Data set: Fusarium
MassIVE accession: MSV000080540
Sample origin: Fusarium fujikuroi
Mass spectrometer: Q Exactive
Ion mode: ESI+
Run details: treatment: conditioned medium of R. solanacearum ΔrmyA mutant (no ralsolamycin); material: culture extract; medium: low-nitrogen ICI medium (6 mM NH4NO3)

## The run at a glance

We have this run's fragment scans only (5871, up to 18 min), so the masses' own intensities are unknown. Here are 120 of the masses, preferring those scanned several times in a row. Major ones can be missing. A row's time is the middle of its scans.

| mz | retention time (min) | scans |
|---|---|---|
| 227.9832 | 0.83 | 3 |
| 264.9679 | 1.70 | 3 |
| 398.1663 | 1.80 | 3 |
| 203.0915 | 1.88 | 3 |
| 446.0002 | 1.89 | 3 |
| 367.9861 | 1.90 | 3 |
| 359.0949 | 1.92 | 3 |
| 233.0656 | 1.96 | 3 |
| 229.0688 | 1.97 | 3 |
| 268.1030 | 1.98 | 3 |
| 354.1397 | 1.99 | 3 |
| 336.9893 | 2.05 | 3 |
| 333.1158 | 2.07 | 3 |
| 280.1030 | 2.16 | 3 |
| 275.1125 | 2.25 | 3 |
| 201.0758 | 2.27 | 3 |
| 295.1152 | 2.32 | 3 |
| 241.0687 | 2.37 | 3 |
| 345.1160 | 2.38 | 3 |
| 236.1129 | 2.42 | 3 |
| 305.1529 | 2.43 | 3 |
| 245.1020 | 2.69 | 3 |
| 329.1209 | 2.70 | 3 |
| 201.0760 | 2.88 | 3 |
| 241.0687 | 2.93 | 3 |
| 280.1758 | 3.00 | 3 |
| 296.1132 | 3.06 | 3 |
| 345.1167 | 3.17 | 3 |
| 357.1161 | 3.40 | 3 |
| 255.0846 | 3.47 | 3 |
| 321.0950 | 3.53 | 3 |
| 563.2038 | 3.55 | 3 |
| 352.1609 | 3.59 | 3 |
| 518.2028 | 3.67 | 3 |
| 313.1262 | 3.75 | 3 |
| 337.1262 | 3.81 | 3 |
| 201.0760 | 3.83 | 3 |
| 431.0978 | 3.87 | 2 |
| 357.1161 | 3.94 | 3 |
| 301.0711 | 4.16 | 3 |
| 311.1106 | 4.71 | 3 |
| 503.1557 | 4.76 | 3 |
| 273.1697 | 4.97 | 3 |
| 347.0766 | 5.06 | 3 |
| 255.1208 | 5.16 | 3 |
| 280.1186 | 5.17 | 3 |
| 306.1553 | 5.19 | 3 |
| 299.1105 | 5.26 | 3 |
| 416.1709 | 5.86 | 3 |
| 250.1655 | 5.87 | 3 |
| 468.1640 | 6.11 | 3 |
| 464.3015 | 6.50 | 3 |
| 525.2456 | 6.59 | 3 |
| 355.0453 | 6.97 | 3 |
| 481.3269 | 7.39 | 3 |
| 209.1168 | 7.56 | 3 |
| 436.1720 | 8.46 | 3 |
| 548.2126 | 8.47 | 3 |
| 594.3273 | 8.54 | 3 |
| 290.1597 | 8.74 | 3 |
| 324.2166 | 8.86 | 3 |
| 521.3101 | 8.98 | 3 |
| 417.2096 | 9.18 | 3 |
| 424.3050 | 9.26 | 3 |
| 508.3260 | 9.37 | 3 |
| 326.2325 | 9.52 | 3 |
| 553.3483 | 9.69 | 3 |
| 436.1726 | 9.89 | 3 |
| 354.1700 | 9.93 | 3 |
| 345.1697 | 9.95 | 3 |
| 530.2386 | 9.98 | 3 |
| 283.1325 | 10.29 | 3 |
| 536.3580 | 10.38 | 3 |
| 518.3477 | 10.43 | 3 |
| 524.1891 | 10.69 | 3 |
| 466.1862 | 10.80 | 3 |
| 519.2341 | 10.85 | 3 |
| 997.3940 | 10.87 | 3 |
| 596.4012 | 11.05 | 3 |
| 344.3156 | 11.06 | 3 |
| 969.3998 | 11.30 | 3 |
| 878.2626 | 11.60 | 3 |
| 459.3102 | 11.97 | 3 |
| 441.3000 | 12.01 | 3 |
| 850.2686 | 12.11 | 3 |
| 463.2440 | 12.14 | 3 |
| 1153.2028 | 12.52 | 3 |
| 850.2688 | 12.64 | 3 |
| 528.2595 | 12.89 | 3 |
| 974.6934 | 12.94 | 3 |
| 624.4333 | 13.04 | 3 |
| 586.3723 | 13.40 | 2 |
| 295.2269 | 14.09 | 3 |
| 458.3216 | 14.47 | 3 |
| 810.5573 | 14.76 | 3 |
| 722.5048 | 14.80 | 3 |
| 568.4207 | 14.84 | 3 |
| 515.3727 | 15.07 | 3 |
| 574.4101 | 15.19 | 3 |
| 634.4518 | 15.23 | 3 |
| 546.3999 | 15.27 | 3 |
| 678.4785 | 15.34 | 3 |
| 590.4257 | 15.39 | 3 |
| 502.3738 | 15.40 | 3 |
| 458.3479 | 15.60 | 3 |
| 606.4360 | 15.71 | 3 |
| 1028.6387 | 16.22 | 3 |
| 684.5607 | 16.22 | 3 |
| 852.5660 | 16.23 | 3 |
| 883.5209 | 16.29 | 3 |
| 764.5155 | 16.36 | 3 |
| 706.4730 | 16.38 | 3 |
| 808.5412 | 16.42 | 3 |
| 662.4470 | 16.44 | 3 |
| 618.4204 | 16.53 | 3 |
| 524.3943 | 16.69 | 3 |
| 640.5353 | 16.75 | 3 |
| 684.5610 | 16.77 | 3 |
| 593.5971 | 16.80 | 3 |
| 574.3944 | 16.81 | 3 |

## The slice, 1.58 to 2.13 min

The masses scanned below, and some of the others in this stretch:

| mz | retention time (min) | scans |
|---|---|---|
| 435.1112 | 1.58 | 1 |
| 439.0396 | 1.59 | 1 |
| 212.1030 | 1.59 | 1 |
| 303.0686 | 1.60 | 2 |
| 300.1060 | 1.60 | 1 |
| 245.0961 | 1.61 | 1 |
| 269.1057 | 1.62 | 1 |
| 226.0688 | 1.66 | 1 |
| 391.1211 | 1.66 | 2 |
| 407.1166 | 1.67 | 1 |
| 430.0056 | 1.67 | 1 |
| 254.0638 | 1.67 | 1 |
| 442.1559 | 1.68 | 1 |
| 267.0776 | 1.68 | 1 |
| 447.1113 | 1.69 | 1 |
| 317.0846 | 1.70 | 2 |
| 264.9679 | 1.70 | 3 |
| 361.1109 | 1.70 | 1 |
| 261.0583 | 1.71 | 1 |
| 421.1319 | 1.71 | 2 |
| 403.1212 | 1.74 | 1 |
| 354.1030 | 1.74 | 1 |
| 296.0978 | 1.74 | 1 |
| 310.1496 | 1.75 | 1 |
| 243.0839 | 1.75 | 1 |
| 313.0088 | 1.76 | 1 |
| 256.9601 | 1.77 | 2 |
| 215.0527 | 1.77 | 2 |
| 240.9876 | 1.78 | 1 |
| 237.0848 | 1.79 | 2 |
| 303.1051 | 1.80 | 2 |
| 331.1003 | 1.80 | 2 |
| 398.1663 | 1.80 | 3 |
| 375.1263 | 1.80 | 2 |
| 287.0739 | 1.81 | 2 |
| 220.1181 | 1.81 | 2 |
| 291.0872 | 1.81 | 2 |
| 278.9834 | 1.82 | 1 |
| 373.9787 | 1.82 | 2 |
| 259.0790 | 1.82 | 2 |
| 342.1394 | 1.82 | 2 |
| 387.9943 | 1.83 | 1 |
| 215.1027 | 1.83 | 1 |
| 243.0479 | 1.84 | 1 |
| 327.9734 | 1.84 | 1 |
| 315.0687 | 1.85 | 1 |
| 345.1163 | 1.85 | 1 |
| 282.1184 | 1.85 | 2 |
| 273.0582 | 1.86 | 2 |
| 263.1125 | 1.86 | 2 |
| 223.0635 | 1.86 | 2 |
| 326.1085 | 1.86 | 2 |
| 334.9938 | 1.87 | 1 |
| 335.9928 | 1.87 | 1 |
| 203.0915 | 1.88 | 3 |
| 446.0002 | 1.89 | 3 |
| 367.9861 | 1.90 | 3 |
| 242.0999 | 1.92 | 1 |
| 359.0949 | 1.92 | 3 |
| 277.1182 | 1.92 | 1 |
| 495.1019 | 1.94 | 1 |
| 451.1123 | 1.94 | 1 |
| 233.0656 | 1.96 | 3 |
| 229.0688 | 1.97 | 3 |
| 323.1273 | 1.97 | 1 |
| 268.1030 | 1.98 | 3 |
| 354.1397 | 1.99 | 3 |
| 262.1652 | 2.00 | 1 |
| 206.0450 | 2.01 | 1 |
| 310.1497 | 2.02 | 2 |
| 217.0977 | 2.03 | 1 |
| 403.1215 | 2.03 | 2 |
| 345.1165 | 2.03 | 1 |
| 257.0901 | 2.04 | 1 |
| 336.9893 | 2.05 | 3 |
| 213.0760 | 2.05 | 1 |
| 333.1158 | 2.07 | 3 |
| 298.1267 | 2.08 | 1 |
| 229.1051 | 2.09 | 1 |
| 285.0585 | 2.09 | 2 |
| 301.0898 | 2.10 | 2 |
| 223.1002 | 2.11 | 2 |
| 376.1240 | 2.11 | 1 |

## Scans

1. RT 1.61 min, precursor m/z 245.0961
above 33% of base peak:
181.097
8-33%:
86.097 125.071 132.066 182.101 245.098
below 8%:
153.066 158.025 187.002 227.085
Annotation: [M+H]+ of C10H16N2O3S; a weak lead is Cyclo(L-Pro-OMet), C[S+]([O-])CCC1NC(=O)C2CCCN2C1=O or something close to it. Estimated probability 0.60.
Peaks: 86.097: C5H12N+ | 125.071: C6H9N2O+ | 132.066: C5H10NO3+ | 153.066: C7H9N2O2+ loss of C3H8OS | 181.097: C9H13N2O2+ loss of CH4OS | 245.098: precursor

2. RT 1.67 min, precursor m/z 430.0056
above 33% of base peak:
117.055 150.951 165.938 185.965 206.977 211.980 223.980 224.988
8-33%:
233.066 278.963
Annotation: Low-mass fragments fit 117.055 C5H9O3+. Formula: undetermined. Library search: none.

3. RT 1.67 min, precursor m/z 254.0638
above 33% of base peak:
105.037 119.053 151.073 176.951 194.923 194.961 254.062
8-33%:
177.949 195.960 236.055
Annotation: Neutral losses: H2O to 236.055. Formula: undetermined. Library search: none.

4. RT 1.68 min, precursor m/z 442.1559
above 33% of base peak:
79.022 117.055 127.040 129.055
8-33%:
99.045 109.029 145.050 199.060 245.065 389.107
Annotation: Low-mass fragments fit 129.055 C6H9O3+, 127.040 C6H7O3+, 117.055 C5H9O3+, 109.029 C6H5O2+, 99.045 C5H7O2+. Formula: undetermined. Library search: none.

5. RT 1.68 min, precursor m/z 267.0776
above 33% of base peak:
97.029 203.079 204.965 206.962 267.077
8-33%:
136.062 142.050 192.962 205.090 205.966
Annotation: Elutes with scan 1, and the two masses fit one molecule, C10H16N2O3S, as [M+H]+ there and [M+Na]+ here. So this ion is probably C10H16N2NaO3S+.
Peaks: 97.029: C5H5O2+ | 142.050: C6H8NO3+ | 203.079: C9H12N2NaO2+ loss of CH4OS | 267.077: precursor

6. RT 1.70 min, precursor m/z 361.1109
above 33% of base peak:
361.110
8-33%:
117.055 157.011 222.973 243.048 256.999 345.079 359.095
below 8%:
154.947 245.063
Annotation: Low-mass fragments fit 117.055 C5H9O3+. Formula: undetermined. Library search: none.

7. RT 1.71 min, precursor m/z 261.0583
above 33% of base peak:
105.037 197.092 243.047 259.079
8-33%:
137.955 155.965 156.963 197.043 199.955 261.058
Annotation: Ion formula probably C8H14NaO8+. The call may need more than this one scan. Much of the strong signal is not assigned to this ion.

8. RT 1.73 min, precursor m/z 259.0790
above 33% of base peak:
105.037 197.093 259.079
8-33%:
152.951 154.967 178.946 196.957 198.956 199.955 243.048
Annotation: Formula: undetermined. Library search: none.

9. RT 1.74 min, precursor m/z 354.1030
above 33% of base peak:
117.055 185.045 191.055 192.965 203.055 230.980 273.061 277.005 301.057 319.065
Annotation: Ion formula C12H20NO11+; adduct and structure open. Estimated probability 0.92.
Peaks: 117.055: C5H9O3+ | 185.045: C8H9O5+ | 191.055: C7H11O6+ | 203.055: C8H11O6+ | 273.061: C11H13O8+ | 301.057: C12H13O9+ loss of 2 H2O + NH3

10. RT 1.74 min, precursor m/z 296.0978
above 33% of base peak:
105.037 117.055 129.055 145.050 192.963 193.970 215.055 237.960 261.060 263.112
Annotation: Ion formula C10H18NO9+; adduct and structure open. Estimated probability 0.95.
Peaks: 117.055: C5H9O3+ | 129.055: C6H9O3+ | 145.050: C6H9O4+ | 215.055: C9H11O6+ | 261.060: C10H13O8+ loss of H2O + NH3

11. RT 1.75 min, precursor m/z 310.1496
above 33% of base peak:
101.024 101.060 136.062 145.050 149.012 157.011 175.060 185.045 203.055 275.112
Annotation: Ion formula probably C12H24NO8+. Estimated probability 0.79.
Peaks: 101.024: C4H5O3+ | 101.060: C5H9O2+ | 145.050: C6H9O4+ | 175.060: C7H11O5+ | 275.112: C12H19O7+ loss of H2O + NH3

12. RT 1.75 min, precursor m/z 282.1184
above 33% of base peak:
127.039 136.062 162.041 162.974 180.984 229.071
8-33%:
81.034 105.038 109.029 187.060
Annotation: Neutral losses: C6H10O4 to 136.062. Low-mass fragments fit 136.062 C5H6N5+, 81.034 C5H5O+. Often a marker: 136.062 (protonated adenine); isomers are possible. Formula: undetermined. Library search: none.

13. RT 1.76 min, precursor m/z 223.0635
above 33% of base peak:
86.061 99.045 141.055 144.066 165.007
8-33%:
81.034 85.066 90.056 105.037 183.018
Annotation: Low-mass fragments fit 144.066 C6H10NO3+, 99.045 C5H7O2+, 85.066 C5H9O+, 81.034 C5H5O+. Formula: undetermined. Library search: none.

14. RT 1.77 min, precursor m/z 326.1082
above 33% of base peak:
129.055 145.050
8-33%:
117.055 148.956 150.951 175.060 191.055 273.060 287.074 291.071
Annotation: Ion C11H20NO10+, likely [M+NH4]+ of C11H16O10; structure open. Estimated probability 0.80.
Peaks: 117.055: C5H9O3+ | 129.055: C6H9O3+ | 145.050: C6H9O4+ | 175.060: C7H11O5+ | 191.055: C7H11O6+ | 273.060: C11H13O8+ loss of 2 H2O + NH3 | 291.071: C11H15O9+ loss of H2O + NH3

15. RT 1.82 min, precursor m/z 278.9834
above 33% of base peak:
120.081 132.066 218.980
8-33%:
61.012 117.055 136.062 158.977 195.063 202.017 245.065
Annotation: Formula: undetermined. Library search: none.

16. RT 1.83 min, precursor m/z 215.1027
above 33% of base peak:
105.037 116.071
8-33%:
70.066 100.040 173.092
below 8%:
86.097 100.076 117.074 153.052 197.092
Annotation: Ion C9H15N2O4+, likely [M+H]+ of C9H14N2O4; structure open. Estimated probability 0.99. Likely class: Carboxylic acids and derivatives.
Structure candidates for C9H14N2O4 [M+H]+, most likely first: 1-(2-acetamidoacetyl)pyrrolidine-2-carboxylic acid, CC(=O)NCC(=O)N1CCCC1C(=O)O, p=0.50 | other, p=0.50
Peaks: 70.066: C4H8N+ | 86.097: C5H12N+ | 100.040: C4H6NO2+ | 100.076: C5H10NO+ | 116.071: C5H10NO2+ loss of C4H5NO2 | 173.092: C7H13N2O3+ loss of C2H2O

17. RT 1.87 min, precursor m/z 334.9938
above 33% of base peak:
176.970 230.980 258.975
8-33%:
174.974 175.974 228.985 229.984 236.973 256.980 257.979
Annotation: Likely inorganic or metal-containing ion. Estimated probability 0.65.

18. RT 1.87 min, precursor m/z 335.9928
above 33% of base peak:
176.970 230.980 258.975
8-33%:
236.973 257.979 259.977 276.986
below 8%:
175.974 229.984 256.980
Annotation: Likely inorganic or metal-containing ion. Estimated probability 0.65.

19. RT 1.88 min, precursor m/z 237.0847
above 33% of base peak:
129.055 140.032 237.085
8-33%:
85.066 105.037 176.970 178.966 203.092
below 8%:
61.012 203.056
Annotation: Comes out with scan 16, and the two masses fit one molecule, C9H14N2O4, as [M+H]+ there and [M+Na]+ here. That would make the ion C9H14N2NaO4+.
Peaks: 85.066: C5H9O+ | 129.055: C6H9O3+ | 140.032: C4H7NNaO3+ loss of C5H7NO | 237.085: precursor

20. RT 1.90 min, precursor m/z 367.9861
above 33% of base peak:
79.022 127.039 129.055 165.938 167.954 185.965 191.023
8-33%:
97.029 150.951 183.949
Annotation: Low-mass fragments fit 129.055 C6H9O3+, 127.039 C6H7O3+, 97.029 C5H5O2+. Ranked ion formulas (unconfirmed): C9H12N3O7P2S+, score 0.18. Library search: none.

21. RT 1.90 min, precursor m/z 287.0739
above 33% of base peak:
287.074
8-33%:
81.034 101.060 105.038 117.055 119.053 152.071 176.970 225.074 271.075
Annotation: Low-mass fragments fit 117.055 C5H9O3+, 101.060 C5H9O2+, 81.034 C5H5O+. Formula: undetermined. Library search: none.

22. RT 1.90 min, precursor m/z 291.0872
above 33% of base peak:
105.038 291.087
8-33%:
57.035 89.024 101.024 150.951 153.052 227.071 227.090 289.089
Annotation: Low-mass fragments fit 101.024 C4H5O3+, 89.024 C3H5O3+. Formula: undetermined. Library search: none.

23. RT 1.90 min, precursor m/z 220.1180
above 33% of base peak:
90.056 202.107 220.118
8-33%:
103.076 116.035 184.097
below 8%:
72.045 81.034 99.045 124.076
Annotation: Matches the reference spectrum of pantothenic acid. Formula C9H17NO5, ion [M+H]+, structure C(CNC(=O)C(O)C(C)(C)CO)C(=O)O.
Peaks: 72.045: C3H6NO+ | 90.056: C3H8NO2+ | 103.076: C5H11O2+ | 116.035: C4H6NO3+ | 124.076: C7H10NO+ | 184.097: C9H14NO3+ loss of 2 H2O | 202.107: C9H16NO4+ loss of H2O | 220.118: precursor

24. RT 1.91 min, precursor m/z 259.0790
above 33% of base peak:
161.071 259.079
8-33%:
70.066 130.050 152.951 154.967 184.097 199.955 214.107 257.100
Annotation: Low-mass fragments fit 130.050 C5H8NO3+. Formula: undetermined. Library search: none.

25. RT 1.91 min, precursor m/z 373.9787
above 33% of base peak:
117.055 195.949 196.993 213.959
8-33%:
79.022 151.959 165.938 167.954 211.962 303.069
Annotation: Likely inorganic or metal-containing ion. Estimated probability 0.80.

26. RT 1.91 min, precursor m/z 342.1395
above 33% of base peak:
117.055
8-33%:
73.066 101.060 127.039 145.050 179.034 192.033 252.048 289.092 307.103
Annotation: Ion C12H24NO10+, likely [M+NH4]+ of C12H20O10; structure open. Estimated probability 0.77.
Peaks: 73.066: C4H9O+ | 101.060: C5H9O2+ | 117.055: C5H9O3+ | 127.039: C6H7O3+ | 145.050: C6H9O4+ | 179.034: C9H7O4+ | 289.092: C12H17O8+ loss of 2 H2O + NH3 | 307.103: C12H19O9+ loss of H2O + NH3

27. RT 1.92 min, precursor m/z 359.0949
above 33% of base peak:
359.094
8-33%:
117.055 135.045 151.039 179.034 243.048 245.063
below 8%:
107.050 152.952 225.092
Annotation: Low-mass fragments fit 117.055 C5H9O3+, 107.050 C7H7O+. Formula: undetermined. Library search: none.

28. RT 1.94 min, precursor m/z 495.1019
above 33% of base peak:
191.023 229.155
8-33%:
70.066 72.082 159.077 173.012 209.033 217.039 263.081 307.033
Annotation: Low-mass fragments fit 159.077 C6H11N2O3+, 72.082 C4H10N+. Ranked ion formulas (unconfirmed): C14H26N4NaO10P2+, score 0.16. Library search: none.

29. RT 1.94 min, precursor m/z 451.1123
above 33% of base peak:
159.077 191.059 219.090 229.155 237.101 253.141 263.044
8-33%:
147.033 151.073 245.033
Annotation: Low-mass fragments fit 159.077 C6H11N2O3+. Ranked ion formulas (unconfirmed): C16H24N2O11P+, score 0.09. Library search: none.

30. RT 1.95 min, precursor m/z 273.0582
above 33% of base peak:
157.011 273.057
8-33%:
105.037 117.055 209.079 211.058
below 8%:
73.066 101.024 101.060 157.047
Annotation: Ranked ion formulas (unconfirmed): C15H13O3S+, score 0.53; C9H14NaO8+, score 0.27. If right, neutral C15H12O3S, [M+H]+. If C15H13O3S+: assigned ions: 211.058 C14H11S+, 101.024 C4H5O3+. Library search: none.

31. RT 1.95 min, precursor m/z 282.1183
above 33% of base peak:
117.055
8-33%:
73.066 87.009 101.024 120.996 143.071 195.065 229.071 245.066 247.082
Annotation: Ion formula probably C10H20NO8+. Estimated probability 0.60.
Peaks: 73.066: C4H9O+ | 87.009: C3H3O3+ | 101.024: C4H5O3+ | 117.055: C5H9O3+ | 143.071: C7H11O3+ | 229.071: C10H13O6+ loss of 2 H2O + NH3 | 247.082: C10H15O7+ loss of H2O + NH3

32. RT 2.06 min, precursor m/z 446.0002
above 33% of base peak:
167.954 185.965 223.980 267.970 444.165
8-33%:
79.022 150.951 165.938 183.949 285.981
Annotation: Likely inorganic or metal-containing ion. Estimated probability 0.80.

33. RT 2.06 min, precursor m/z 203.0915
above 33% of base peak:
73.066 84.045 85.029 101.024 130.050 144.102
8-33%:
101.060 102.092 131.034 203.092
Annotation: Ion formula probably C9H15O5+. This ion alone may not settle the call. Estimated probability 0.83.
Peaks: 73.066: C4H9O+ | 85.029: C4H5O2+ | 101.024: C4H5O3+ | 101.060: C5H9O2+ | 131.034: C5H7O4+ loss of C4H8O | 203.092: precursor

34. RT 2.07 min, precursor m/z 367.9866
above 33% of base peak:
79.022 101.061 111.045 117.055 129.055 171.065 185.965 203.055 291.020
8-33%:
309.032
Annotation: Low-mass fragments fit 129.055 C6H9O3+, 117.055 C5H9O3+, 111.045 C6H7O2+, 101.061 C5H9O2+. Ranked ion formulas (unconfirmed): C9H12N3O7P2S+, score 0.20. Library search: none.

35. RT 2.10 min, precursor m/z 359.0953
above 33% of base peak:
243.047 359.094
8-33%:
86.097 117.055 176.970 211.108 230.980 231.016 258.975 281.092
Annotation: Low-mass fragments fit 117.055 C5H9O3+, 86.097 C5H12N+. Often a marker: 86.097 (leucine or isoleucine immonium); isomers are possible. Formula: undetermined. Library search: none.

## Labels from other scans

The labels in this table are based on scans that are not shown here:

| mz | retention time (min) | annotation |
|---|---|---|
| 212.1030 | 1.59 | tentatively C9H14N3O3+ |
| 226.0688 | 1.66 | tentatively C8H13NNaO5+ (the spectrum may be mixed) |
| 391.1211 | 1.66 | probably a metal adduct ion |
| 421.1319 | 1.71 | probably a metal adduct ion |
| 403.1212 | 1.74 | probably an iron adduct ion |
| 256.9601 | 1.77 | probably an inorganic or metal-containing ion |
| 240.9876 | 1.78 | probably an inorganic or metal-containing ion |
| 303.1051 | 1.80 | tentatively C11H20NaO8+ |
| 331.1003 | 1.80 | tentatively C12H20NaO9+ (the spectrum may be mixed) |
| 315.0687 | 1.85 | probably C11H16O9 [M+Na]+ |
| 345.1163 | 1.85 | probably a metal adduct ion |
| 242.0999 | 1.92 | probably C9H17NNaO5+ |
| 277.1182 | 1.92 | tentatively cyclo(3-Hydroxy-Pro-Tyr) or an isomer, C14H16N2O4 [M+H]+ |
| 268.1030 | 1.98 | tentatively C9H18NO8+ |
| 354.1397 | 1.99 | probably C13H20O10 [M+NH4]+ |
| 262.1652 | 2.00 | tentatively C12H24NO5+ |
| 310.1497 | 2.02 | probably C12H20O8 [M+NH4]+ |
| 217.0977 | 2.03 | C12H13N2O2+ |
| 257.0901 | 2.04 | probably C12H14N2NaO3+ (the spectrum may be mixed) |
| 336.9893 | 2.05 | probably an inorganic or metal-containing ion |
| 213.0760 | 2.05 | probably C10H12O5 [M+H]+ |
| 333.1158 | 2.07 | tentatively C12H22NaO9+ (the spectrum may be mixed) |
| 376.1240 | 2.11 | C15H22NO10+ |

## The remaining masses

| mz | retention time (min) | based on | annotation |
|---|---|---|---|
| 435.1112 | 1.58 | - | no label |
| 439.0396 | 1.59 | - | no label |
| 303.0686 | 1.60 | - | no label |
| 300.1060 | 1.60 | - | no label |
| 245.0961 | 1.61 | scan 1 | tentatively Cyclo(L-Pro-OMet) or an isomer, C10H16N2O3S [M+H]+ |
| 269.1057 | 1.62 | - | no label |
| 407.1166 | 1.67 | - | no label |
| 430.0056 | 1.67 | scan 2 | no label |
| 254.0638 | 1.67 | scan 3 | no label |
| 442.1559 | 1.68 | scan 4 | no label |
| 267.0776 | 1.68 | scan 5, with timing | probably [M+Na]+ of the molecule that gives 245.0961 (tentatively Cyclo(L-Pro-OMet) or an isomer) |
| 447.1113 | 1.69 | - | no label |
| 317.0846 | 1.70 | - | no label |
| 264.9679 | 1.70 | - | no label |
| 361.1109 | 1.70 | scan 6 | no label |
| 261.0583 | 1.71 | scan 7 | tentatively C8H14NaO8+ (the spectrum may be mixed) |
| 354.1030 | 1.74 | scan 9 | C12H20NO11+ |
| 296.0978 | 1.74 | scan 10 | C10H18NO9+ |
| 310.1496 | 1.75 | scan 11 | tentatively C12H24NO8+ |
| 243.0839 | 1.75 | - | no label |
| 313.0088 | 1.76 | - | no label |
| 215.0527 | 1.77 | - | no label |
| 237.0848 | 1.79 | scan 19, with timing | probably [M+Na]+ of the molecule that gives 215.1027 (C9H14N2O4) |
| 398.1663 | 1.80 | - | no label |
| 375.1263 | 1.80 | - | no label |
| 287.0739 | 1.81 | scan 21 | no label |
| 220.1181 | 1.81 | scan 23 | putatively pantothenic acid, C9H17NO5 [M+H]+ |
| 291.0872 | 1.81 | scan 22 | no label |
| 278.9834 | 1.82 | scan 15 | no label |
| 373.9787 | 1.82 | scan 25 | probably an inorganic or metal-containing ion |
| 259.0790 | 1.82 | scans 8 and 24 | no label |
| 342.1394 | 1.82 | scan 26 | probably C12H20O10 [M+NH4]+ |
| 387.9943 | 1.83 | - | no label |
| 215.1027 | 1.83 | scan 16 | probably C9H14N2O4 [M+H]+ |
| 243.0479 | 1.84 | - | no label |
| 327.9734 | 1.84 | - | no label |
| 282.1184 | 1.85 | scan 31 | tentatively C10H20NO8+ |
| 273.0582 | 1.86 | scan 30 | no label |
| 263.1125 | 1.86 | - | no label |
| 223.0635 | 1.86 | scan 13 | no label |
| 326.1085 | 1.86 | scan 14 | probably C11H16O10 [M+NH4]+ |
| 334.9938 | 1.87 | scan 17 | probably an inorganic or metal-containing ion |
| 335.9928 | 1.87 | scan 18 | probably an inorganic or metal-containing ion |
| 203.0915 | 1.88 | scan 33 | tentatively C9H15O5+ |
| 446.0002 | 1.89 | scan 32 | probably an inorganic or metal-containing ion |
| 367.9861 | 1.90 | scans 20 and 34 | no label |
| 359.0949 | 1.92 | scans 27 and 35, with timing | probably [M+Na]+ of the molecule that gives 354.1397 (C13H20O10) |
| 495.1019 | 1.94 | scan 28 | no label |
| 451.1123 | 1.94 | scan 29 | no label |
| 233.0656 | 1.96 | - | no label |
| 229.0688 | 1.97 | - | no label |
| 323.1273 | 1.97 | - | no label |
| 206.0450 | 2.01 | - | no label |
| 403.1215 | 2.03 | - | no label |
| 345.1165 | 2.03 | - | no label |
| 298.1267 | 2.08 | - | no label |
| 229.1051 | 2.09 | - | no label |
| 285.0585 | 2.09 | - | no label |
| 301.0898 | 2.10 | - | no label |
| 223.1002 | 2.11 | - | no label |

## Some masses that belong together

- At 1.61 min, 2 masses probably come from one molecule, tentatively Cyclo(L-Pro-OMet) or an isomer (C10H16N2O3S): 245.0961 [M+H]+ and 267.0776 [M+Na]+.
- At 1.83 min, 2 masses probably come from one molecule, C9H14N2O4: 215.1027 [M+H]+ and 237.0848 [M+Na]+.
- At 1.99 min, 2 masses probably come from one molecule, C13H20O10: 354.1397 [M+NH4]+ and 359.0949 [M+Na]+.